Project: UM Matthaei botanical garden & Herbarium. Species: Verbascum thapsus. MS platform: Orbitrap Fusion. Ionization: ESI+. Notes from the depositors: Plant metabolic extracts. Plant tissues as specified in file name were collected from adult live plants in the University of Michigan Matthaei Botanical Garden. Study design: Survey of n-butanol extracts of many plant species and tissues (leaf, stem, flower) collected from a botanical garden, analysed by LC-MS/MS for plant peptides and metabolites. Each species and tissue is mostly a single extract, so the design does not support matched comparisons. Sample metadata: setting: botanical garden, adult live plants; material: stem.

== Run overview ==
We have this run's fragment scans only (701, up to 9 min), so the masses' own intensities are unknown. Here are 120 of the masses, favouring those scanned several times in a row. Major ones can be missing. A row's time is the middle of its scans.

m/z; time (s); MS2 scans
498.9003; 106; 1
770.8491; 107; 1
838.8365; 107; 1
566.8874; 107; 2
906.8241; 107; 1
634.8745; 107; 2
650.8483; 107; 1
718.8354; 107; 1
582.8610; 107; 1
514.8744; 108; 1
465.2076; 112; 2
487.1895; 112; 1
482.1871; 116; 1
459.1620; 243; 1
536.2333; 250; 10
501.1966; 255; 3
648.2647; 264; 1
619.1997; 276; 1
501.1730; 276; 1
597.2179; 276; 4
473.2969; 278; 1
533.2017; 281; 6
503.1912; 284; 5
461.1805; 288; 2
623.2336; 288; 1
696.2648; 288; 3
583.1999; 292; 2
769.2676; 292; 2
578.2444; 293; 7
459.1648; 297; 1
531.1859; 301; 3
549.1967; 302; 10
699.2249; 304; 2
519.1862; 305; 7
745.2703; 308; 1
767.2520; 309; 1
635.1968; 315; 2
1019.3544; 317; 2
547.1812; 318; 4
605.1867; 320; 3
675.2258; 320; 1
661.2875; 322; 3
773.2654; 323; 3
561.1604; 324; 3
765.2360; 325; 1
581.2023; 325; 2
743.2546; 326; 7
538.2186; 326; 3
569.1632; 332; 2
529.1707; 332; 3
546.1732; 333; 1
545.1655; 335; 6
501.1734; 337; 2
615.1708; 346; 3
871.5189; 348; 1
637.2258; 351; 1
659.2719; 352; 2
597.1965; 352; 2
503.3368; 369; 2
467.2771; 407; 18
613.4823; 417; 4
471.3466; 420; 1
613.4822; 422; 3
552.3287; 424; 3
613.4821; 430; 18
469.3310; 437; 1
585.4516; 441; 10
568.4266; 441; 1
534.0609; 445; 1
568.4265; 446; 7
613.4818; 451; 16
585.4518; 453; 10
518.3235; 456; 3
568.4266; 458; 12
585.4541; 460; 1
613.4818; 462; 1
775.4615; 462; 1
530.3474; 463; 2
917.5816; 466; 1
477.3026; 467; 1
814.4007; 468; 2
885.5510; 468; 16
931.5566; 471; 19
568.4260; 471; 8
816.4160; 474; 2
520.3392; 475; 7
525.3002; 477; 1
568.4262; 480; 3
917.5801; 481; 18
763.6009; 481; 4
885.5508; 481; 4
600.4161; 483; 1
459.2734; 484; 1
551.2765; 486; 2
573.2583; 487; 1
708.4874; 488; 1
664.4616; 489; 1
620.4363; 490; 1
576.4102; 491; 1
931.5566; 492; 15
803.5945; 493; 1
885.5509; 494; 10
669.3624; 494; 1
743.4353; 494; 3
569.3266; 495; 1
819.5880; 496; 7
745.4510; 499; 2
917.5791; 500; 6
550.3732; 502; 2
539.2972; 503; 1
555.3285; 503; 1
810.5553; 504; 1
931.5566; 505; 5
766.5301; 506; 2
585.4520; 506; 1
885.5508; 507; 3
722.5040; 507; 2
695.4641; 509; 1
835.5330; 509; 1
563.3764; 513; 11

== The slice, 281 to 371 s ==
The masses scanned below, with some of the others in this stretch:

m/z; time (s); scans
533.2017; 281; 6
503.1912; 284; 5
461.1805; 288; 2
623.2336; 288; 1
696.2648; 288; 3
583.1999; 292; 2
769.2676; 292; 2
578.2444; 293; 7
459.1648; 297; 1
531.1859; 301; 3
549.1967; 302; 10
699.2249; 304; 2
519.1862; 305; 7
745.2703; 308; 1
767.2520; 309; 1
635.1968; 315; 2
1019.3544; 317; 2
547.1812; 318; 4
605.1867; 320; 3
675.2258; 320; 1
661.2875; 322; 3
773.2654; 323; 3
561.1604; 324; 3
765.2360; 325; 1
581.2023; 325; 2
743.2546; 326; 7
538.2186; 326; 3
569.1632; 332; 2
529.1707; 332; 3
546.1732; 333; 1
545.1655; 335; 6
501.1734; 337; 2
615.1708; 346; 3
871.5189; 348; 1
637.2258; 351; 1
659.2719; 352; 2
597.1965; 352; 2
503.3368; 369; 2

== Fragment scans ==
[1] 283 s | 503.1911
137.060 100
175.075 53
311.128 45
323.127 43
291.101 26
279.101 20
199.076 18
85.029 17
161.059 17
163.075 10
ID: Composition C26H31O10+; not identified further.
Peaks: 85.029 C4H5O2+; 137.060 C8H9O2+; 161.059 C10H9O2+; 163.075 C10H11O2+; 175.075 C11H11O2+; 199.076 C13H11O2+; 279.101 C18H15O3+; 291.101 C19H15O3+; 311.128 C19H19O4+; 323.127 C20H19O4+

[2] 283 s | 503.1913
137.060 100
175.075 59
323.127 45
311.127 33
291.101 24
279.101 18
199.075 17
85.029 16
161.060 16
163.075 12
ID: Composition C26H31O10+; not identified further.
Peaks: 85.029 C4H5O2+; 137.060 C8H9O2+; 161.060 C10H9O2+; 163.075 C10H11O2+; 175.075 C11H11O2+; 199.075 C13H11O2+; 279.101 C18H15O3+; 291.101 C19H15O3+; 311.127 C19H19O4+; 323.127 C20H19O4+

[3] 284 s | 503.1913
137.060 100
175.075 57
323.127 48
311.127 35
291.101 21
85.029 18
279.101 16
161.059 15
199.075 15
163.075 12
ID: Composition C26H31O10+; not identified further.
Peaks: 85.029 C4H5O2+; 137.060 C8H9O2+; 161.059 C10H9O2+; 163.075 C10H11O2+; 175.075 C11H11O2+; 199.075 C13H11O2+; 279.101 C18H15O3+; 291.101 C19H15O3+; 311.127 C19H19O4+; 323.127 C20H19O4+

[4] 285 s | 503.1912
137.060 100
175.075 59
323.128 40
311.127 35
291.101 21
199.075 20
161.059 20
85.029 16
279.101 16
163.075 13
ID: Composition C26H31O10+; not identified further.
Peaks: 85.029 C4H5O2+; 137.060 C8H9O2+; 161.059 C10H9O2+; 163.075 C10H11O2+; 175.075 C11H11O2+; 199.075 C13H11O2+; 279.101 C18H15O3+; 291.101 C19H15O3+; 311.127 C19H19O4+; 323.128 C20H19O4+

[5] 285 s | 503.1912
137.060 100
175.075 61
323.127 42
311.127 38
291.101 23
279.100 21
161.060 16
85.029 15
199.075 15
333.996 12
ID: Composition C26H31O10+; not identified further.
Peaks: 85.029 C4H5O2+; 137.060 C8H9O2+; 161.060 C10H9O2+; 175.075 C11H11O2+; 199.075 C13H11O2+; 291.101 C19H15O3+; 311.127 C19H19O4+; 323.127 C20H19O4+

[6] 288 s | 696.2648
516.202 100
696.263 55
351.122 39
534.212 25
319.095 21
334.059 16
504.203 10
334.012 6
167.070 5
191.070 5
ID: Mass differences fit C6H10O5 to 534.212, C6H12O6 to 516.202. Formula: undetermined. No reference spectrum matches.

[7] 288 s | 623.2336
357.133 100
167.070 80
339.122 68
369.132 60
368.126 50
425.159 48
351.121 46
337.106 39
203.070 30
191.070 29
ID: Ion formula probably C30H39O14+.
Peaks: 167.070 C9H11O3+; 191.070 C11H11O3+; 203.070 C12H11O3+; 337.106 C20H17O5+; 339.122 C20H19O5+; 351.121 C21H19O5+; 357.133 C20H21O6+; 368.126 C21H20O6+•; 425.159 C24H25O7+

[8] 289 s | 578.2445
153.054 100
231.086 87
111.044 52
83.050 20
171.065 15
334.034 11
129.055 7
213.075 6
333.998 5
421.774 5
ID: Likely formula C25H36O14 ([M+NH4]+, ion C25H40NO14+).
Peaks: 83.050 C5H7O+; 111.044 C6H7O2+; 129.055 C6H9O3+; 153.054 C8H9O3+; 171.065 C8H11O4+; 213.075 C10H13O5+; 231.086 C10H15O6+

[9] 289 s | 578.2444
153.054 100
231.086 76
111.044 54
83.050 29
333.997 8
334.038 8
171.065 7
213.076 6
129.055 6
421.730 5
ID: Likely formula C25H36O14 ([M+NH4]+, ion C25H40NO14+).
Peaks: 83.050 C5H7O+; 111.044 C6H7O2+; 129.055 C6H9O3+; 153.054 C8H9O3+; 171.065 C8H11O4+; 213.076 C10H13O5+; 231.086 C10H15O6+

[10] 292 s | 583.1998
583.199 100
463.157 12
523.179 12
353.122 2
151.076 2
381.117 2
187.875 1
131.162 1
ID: Elutes with scan 8, and the two masses fit one molecule, C25H36O14, as [M+NH4]+ there and [M+Na]+ here. So this ion is probably C25H36NaO14+.
Candidates for C25H36O14 [M+Na]+, with the chance of each: CC(=O)OC1COC(CCC2OC(C)C(OC(C)=O)C(OC(C)=O)C2OC(C)=O)C(OC(C)=O)C1OC(C)=O (in silico) (0.07); COC(=O)C1(C2(O)CCCC2)CC(OC(C)=O)C(OC(C)=O)C(C(OC(C)=O)C(COC(C)=O)OC(C)=O)O1 (0.04); not listed (0.89)
Peaks: 151.076 C9H11O2+; 463.157 C21H28NaO10+; 523.179 C23H32NaO12+ (loss of C2H4O2); 583.199 precursor

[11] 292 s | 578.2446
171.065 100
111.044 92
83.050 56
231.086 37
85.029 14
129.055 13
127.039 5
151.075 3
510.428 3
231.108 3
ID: Likely formula C25H36O14 ([M+NH4]+, ion C25H40NO14+). Likely class: Organooxygen compounds.
Peaks: 83.050 C5H7O+; 85.029 C4H5O2+; 111.044 C6H7O2+; 127.039 C6H7O3+; 129.055 C6H9O3+; 171.065 C8H11O4+; 231.086 C10H15O6+

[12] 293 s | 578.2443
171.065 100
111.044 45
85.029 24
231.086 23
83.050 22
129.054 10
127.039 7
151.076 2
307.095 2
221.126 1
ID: Likely formula C25H36O14 ([M+NH4]+, ion C25H40NO14+). Likely class: Organooxygen compounds.
Peaks: 83.050 C5H7O+; 85.029 C4H5O2+; 111.044 C6H7O2+; 127.039 C6H7O3+; 129.054 C6H9O3+; 171.065 C8H11O4+; 231.086 C10H15O6+

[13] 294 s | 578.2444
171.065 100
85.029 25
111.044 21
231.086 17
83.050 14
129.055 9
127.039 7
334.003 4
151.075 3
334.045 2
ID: Likely formula C25H36O14 ([M+NH4]+, ion C25H40NO14+). Likely class: Organooxygen compounds.
Peaks: 83.050 C5H7O+; 85.029 C4H5O2+; 111.044 C6H7O2+; 127.039 C6H7O3+; 129.055 C6H9O3+; 171.065 C8H11O4+; 231.086 C10H15O6+

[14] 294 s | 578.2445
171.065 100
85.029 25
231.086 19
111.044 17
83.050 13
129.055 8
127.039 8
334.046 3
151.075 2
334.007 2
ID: Likely formula C25H36O14 ([M+NH4]+, ion C25H40NO14+). Likely class: Organooxygen compounds.
Peaks: 83.050 C5H7O+; 85.029 C4H5O2+; 111.044 C6H7O2+; 127.039 C6H7O3+; 129.055 C6H9O3+; 171.065 C8H11O4+; 231.086 C10H15O6+

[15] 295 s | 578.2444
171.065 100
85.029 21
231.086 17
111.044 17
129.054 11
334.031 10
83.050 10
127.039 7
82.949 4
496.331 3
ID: Likely formula C25H36O14 ([M+NH4]+, ion C25H40NO14+). Likely class: Organooxygen compounds.
Peaks: 83.050 C5H7O+; 85.029 C4H5O2+; 111.044 C6H7O2+; 127.039 C6H7O3+; 129.054 C6H9O3+; 171.065 C8H11O4+; 231.086 C10H15O6+

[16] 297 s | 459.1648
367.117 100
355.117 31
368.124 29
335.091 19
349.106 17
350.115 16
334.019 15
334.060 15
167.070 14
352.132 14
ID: Composition C24H27O9+; not identified further.
Peaks: 167.070 C9H11O3+; 349.106 C21H17O5+; 350.115 C21H18O5+•; 352.132 C21H20O5+•; 355.117 C20H19O6+; 367.117 C21H19O6+ (loss of C3H8O3)

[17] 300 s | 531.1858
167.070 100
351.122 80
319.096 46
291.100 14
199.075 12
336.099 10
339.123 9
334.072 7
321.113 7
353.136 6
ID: Composition C27H31O11+; not identified further.
Candidates for C27H32O12 [M+H-H2O]+, with the chance of each: COc1cc(C2Oc3c(OC)cc(C=CC=O)cc3C2COC2OC(CO)C(O)C(O)C2O)cc(OC)c1O (0.18); not listed (0.82)
Peaks: 167.070 C9H11O3+; 199.075 C13H11O2+; 319.096 C20H15O4+; 321.113 C20H17O4+; 339.123 C20H19O5+; 351.122 C21H19O5+

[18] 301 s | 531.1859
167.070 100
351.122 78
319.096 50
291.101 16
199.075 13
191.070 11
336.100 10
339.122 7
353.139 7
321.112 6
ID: Composition C27H31O11+; not identified further.
Peaks: 167.070 C9H11O3+; 191.070 C11H11O3+; 199.075 C13H11O2+; 291.101 C19H15O3+; 319.096 C20H15O4+; 321.112 C20H17O4+; 336.100 C20H16O5+•; 339.122 C20H19O5+; 351.122 C21H19O5+; 353.139 C21H21O5+

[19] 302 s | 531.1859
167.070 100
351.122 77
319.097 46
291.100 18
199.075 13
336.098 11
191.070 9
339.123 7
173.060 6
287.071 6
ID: Composition C27H31O11+; not identified further.
Candidates for C27H32O12 [M+H-H2O]+, with the chance of each: COc1cc(C2Oc3c(OC)cc(C=CC=O)cc3C2COC2OC(CO)C(O)C(O)C2O)cc(OC)c1O (0.18); not listed (0.82)
Peaks: 167.070 C9H11O3+; 173.060 C11H9O2+; 191.070 C11H11O3+; 199.075 C13H11O2+; 287.071 C19H11O3+; 319.097 C20H15O4+; 336.098 C20H16O5+•; 339.123 C20H19O5+; 351.122 C21H19O5+

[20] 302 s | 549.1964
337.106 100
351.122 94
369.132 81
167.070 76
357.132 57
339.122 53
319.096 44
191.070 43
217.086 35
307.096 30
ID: Tentatively COc1cc(C2Oc3c(OC)cc(C=CC=O)cc3C2COC2OC(CO)C(O)C(O)C2O)cc(OC)c1O or a related isomer (C27H32O12, [M+H]+). Likely class: 2-arylbenzofuran flavonoids.
Candidates for C27H32O12 [M+H]+, with the chance of each: COc1cc(C2Oc3c(OC)cc(C=CC=O)cc3C2COC2OC(CO)C(O)C(O)C2O)cc(OC)c1O (0.29); not listed (0.71)
Peaks: 167.070 C9H11O3+; 191.070 C11H11O3+; 217.086 C13H13O3+; 307.096 C19H15O4+; 337.106 C20H17O5+; 339.122 C20H19O5+; 351.122 C21H19O5+; 357.132 C20H21O6+; 369.132 C21H21O6+

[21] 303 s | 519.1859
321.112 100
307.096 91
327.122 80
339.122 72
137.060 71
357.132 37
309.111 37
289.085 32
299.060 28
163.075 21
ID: Composition C26H31O11+; not identified further.
Peaks: 137.060 C8H9O2+; 163.075 C10H11O2+; 299.060 C9H15O11+; 307.096 C19H15O4+; 309.111 C19H17O4+; 321.112 C20H17O4+; 327.122 C19H19O5+; 339.122 C20H19O5+; 357.132 C20H21O6+

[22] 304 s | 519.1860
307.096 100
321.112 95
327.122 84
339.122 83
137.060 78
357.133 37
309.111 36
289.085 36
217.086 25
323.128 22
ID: Composition C26H31O11+; not identified further.
Peaks: 137.060 C8H9O2+; 217.086 C13H13O3+; 307.096 C19H15O4+; 309.111 C19H17O4+; 321.112 C20H17O4+; 323.128 C20H19O4+; 327.122 C19H19O5+; 339.122 C20H19O5+; 357.133 C20H21O6+

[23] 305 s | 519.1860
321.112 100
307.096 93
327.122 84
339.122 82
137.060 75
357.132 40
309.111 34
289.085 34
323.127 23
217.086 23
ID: Composition C26H31O11+; not identified further.
Peaks: 137.060 C8H9O2+; 217.086 C13H13O3+; 307.096 C19H15O4+; 309.111 C19H17O4+; 321.112 C20H17O4+; 323.127 C20H19O4+; 327.122 C19H19O5+; 339.122 C20H19O5+; 357.132 C20H21O6+

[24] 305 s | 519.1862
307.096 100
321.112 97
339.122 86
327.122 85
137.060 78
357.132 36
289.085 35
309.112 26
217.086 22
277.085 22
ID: Composition C26H31O11+; not identified further.
Peaks: 137.060 C8H9O2+; 217.086 C13H13O3+; 277.085 C18H13O3+; 307.096 C19H15O4+; 309.112 C19H17O4+; 321.112 C20H17O4+; 327.122 C19H19O5+; 339.122 C20H19O5+; 357.132 C20H21O6+

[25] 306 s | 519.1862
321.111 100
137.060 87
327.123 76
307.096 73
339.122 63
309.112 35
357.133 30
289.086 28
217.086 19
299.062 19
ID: Composition C26H31O11+; not identified further.
Peaks: 137.060 C8H9O2+; 217.086 C13H13O3+; 299.062 C9H15O11+; 307.096 C19H15O4+; 309.112 C19H17O4+; 321.111 C20H17O4+; 327.123 C19H19O5+; 339.122 C20H19O5+; 357.133 C20H21O6+

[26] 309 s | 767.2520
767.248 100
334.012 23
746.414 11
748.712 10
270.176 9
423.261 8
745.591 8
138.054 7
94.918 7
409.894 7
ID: Composition C37H44NaO16+; not identified further. This scan alone may not settle the call.

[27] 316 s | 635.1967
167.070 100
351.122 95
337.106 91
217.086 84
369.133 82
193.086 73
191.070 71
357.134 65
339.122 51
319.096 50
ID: Ion formula probably C30H35O15+.
Candidates for C30H34O15 [M+H]+, with the chance of each: COc1cc(C2Oc3c(OC)cc(C=CC=O)cc3C2COC2OC(COC(=O)CC(=O)O)C(O)C(O)C2O)cc(OC)c1O (in silico) (0.13); not listed (0.87)
Peaks: 167.070 C9H11O3+; 191.070 C11H11O3+; 193.086 C11H13O3+; 217.086 C13H13O3+; 319.096 C20H15O4+; 337.106 C20H17O5+; 339.122 C20H19O5+; 351.122 C21H19O5+; 357.134 C20H21O6+; 369.133 C21H21O6+

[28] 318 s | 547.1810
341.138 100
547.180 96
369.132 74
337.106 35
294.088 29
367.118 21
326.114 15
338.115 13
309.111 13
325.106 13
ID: Ion formula probably C27H31O12+.
Peaks: 294.088 C18H14O4+•; 309.111 C19H17O4+; 325.106 C19H17O5+; 326.114 C19H18O5+•; 337.106 C20H17O5+; 338.115 C20H18O5+•; 341.138 C20H21O5+; 367.118 C21H19O6+; 369.132 C21H21O6+; 547.180 precursor

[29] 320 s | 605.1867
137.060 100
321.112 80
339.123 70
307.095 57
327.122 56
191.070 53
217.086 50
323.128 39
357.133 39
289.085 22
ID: Likely formula C29H32O14 ([M+H]+, ion C29H33O14+).
Peaks: 137.060 C8H9O2+; 191.070 C11H11O3+; 217.086 C13H13O3+; 289.085 C19H13O3+; 307.095 C19H15O4+; 321.112 C20H17O4+; 323.128 C20H19O4+; 327.122 C19H19O5+; 339.123 C20H19O5+; 357.133 C20H21O6+

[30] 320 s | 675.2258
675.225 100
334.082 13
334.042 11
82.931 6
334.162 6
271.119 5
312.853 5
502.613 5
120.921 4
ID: Likely formula C31H40O15 ([M+Na]+, ion C31H40NaO15+). Likely class: Lignan glycosides. This scan alone may not settle the call.
Peaks: 271.119 C13H19O6+; 675.225 precursor

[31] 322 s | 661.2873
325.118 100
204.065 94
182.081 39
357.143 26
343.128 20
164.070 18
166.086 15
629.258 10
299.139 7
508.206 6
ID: Likely formula C35H40N4O9 ([M+H]+, ion C35H41N4O9+). Likely class: Tetrapyrroles and derivatives.
Peaks: 164.070 C9H10NO2+; 166.086 C9H12NO2+; 182.081 C9H12NO3+; 204.065 C11H10NO3+; 299.139 C17H19N2O3+; 325.118 C18H17N2O4+; 343.128 C18H19N2O5+; 357.143 C16H23NO8+•; 508.206 C27H30N3O7+; 629.258 C34H37N4O8+ (loss of CH4O)

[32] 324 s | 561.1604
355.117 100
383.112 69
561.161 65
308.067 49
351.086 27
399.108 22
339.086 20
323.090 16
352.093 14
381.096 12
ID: Ion formula probably C27H29O13+.
Peaks: 308.067 C18H12O5+•; 323.090 C19H15O5+; 339.086 C19H15O6+; 351.086 C20H15O6+; 352.093 C20H16O6+•; 355.117 C20H19O6+; 381.096 C21H17O7+; 383.112 C21H19O7+; 399.108 C21H19O8+; 561.161 precursor

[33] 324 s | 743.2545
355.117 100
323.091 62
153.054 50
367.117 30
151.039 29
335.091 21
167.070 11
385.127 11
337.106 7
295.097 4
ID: Ion formula probably C37H43O16+.
Peaks: 151.039 C8H7O3+; 153.054 C8H9O3+; 167.070 C9H11O3+; 295.097 C18H15O4+; 323.091 C19H15O5+; 335.091 C20H15O5+; 337.106 C20H17O5+; 355.117 C20H19O6+; 367.117 C21H19O6+; 385.127 C21H21O7+

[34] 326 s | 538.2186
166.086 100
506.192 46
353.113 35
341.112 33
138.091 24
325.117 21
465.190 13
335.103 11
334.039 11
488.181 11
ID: Likely formula C28H31N3O8 ([M+H]+, ion C28H32N3O8+).
Peaks: 138.091 C8H12NO+; 166.086 C9H12NO2+; 325.117 C18H17N2O4+; 335.103 C19H15N2O4+; 341.112 C18H17N2O5+; 353.113 C19H17N2O5+; 488.181 C27H26N3O6+; 506.192 C27H28N3O7+ (loss of CH4O)

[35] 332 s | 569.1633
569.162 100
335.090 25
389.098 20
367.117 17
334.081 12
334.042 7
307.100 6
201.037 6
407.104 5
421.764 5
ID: Composition C27H30NaO12+; not identified further.
Peaks: 201.037 C6H10NaO6+; 307.100 C10H20NaO9+; 334.081 C18H15NaO5+•; 335.090 C18H16NaO5+; 389.098 C21H18NaO6+; 569.162 precursor

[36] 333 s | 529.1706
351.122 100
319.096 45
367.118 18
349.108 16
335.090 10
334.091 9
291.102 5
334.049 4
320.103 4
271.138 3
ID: Best formula C27H28O11 as [M+H]+; not identified further.
Peaks: 291.102 C19H15O3+; 319.096 C20H15O4+; 335.090 C20H15O5+; 349.108 C21H17O5+; 351.122 C21H19O5+; 367.118 C21H19O6+

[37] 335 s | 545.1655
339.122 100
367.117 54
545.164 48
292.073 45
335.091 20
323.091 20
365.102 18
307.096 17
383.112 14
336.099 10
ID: Ion formula probably C27H29O12+.
Peaks: 292.073 C18H12O4+•; 307.096 C19H15O4+; 323.091 C19H15O5+; 335.091 C20H15O5+; 336.099 C20H16O5+•; 339.122 C20H19O5+; 365.102 C21H17O6+; 367.117 C21H19O6+; 383.112 C21H19O7+; 545.164 precursor

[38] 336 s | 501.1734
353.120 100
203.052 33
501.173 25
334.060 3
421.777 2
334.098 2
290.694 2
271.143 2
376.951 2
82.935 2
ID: Ion formula probably C24H30NaO10+.
Candidates for C24H30O10 [M+Na]+, with the chance of each: CC1(OC(=O)C=Cc2ccccc2)CC(O)C2C=COC(OC3OC(CO)C(O)C(O)C3O)C21 (0.43); Rehmaglutoside A, CC1(O)CC(OC(=O)C=Cc2ccccc2)C2C=COC(OC3OC(CO)C(O)C(O)C3O)C21 (0.07); CC1(OC(=O)C=Cc2ccccc2)CCC2(O)C=COC(OC3OC(CO)C(O)C(O)C3O)C21 (0.06); not listed (0.44)
Peaks: 203.052 C6H12NaO6+; 353.120 C15H22NaO8+; 501.173 precursor

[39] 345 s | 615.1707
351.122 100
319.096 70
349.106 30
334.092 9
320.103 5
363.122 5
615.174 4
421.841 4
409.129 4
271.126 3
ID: Ion formula probably C30H31O14+.
Peaks: 319.096 C20H15O4+; 349.106 C21H17O5+; 351.122 C21H19O5+; 363.122 C22H19O5+; 615.174 precursor

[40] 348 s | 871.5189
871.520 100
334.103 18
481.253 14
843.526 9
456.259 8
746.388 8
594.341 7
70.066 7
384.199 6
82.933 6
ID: Mass differences fit CO to 843.526. Fragments with one fitting formula: 70.066 C4H8N+. Formula: undetermined. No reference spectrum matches.

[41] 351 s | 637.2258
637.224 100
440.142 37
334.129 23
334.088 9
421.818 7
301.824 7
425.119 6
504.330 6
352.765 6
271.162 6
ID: Ion formula probably C32H38NaO12+. This scan alone may not settle the call.

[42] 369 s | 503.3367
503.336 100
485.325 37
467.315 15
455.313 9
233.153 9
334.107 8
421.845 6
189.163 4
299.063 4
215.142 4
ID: Ion formula probably C30H47O6+.
Peaks: 233.153 C15H21O2+; 467.315 C30H43O4+ (loss of 2 H2O); 485.325 C30H45O5+ (loss of H2O); 503.336 precursor

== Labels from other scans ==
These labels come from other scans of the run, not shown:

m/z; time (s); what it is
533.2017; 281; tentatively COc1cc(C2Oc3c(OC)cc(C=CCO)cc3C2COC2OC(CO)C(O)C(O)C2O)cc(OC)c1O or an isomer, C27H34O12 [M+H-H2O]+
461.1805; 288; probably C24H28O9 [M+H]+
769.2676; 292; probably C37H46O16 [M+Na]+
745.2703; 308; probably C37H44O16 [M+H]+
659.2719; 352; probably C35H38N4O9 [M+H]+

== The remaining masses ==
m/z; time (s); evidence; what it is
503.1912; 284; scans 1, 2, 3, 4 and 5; C26H31O10+
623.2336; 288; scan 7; tentatively C30H39O14+
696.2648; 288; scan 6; not assigned
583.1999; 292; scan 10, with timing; probably [M+Na]+ of the molecule that gives 578.2444 (C25H36O14)
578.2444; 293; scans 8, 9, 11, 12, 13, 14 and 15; probably C25H36O14 [M+NH4]+
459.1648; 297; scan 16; C24H27O9+
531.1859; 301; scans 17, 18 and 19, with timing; probably [M+H-H2O]+ of the molecule that gives 549.1967 (C27H32O12)
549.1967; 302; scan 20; tentatively COc1cc(C2Oc3c(OC)cc(C=CC=O)cc3C2COC2OC(CO)C(O)C(O)C2O)cc(OC)c1O or an isomer, C27H32O12 [M+H]+
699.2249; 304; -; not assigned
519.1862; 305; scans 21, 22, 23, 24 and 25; C26H31O11+
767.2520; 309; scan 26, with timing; probably [M+Na]+ of the molecule that gives 745.2703 (C37H44O16)
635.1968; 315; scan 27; tentatively C30H35O15+
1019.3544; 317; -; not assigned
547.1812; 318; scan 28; tentatively C27H31O12+
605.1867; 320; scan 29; probably C29H32O14 [M+H]+
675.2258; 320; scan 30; probably C31H40O15 [M+Na]+
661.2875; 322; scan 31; probably C35H40N4O9 [M+H]+
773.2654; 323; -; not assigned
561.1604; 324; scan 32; tentatively C27H29O13+
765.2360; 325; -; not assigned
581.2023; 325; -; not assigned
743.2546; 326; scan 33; tentatively C37H43O16+
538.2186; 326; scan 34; probably C28H31N3O8 [M+H]+
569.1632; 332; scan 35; C27H30NaO12+
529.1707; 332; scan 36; probably C27H28O11 [M+H]+
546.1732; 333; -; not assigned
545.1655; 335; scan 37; tentatively C27H29O12+
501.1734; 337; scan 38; tentatively C24H30NaO10+
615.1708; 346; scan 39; tentatively C30H31O14+
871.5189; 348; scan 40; not assigned
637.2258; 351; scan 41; tentatively C32H38NaO12+
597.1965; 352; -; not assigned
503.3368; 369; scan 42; tentatively C30H47O6+

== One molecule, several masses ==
- At 293 s, 2 masses probably come from one molecule, C25H36O14: 578.2444 [M+NH4]+ and 583.1999 [M+Na]+.
- At 302 s, 2 masses probably come from one molecule, tentatively COc1cc(C2Oc3c(OC)cc(C=CC=O)cc3C2COC2OC(CO)C(O)C(O)C2O)cc(OC)c1O or an isomer (C27H32O12): 549.1967 [M+H]+ and 531.1859 [M+H-H2O]+.
- At 308 s, 2 masses probably come from one molecule, C37H44O16: 745.2703 [M+H]+ and 767.2520 [M+Na]+.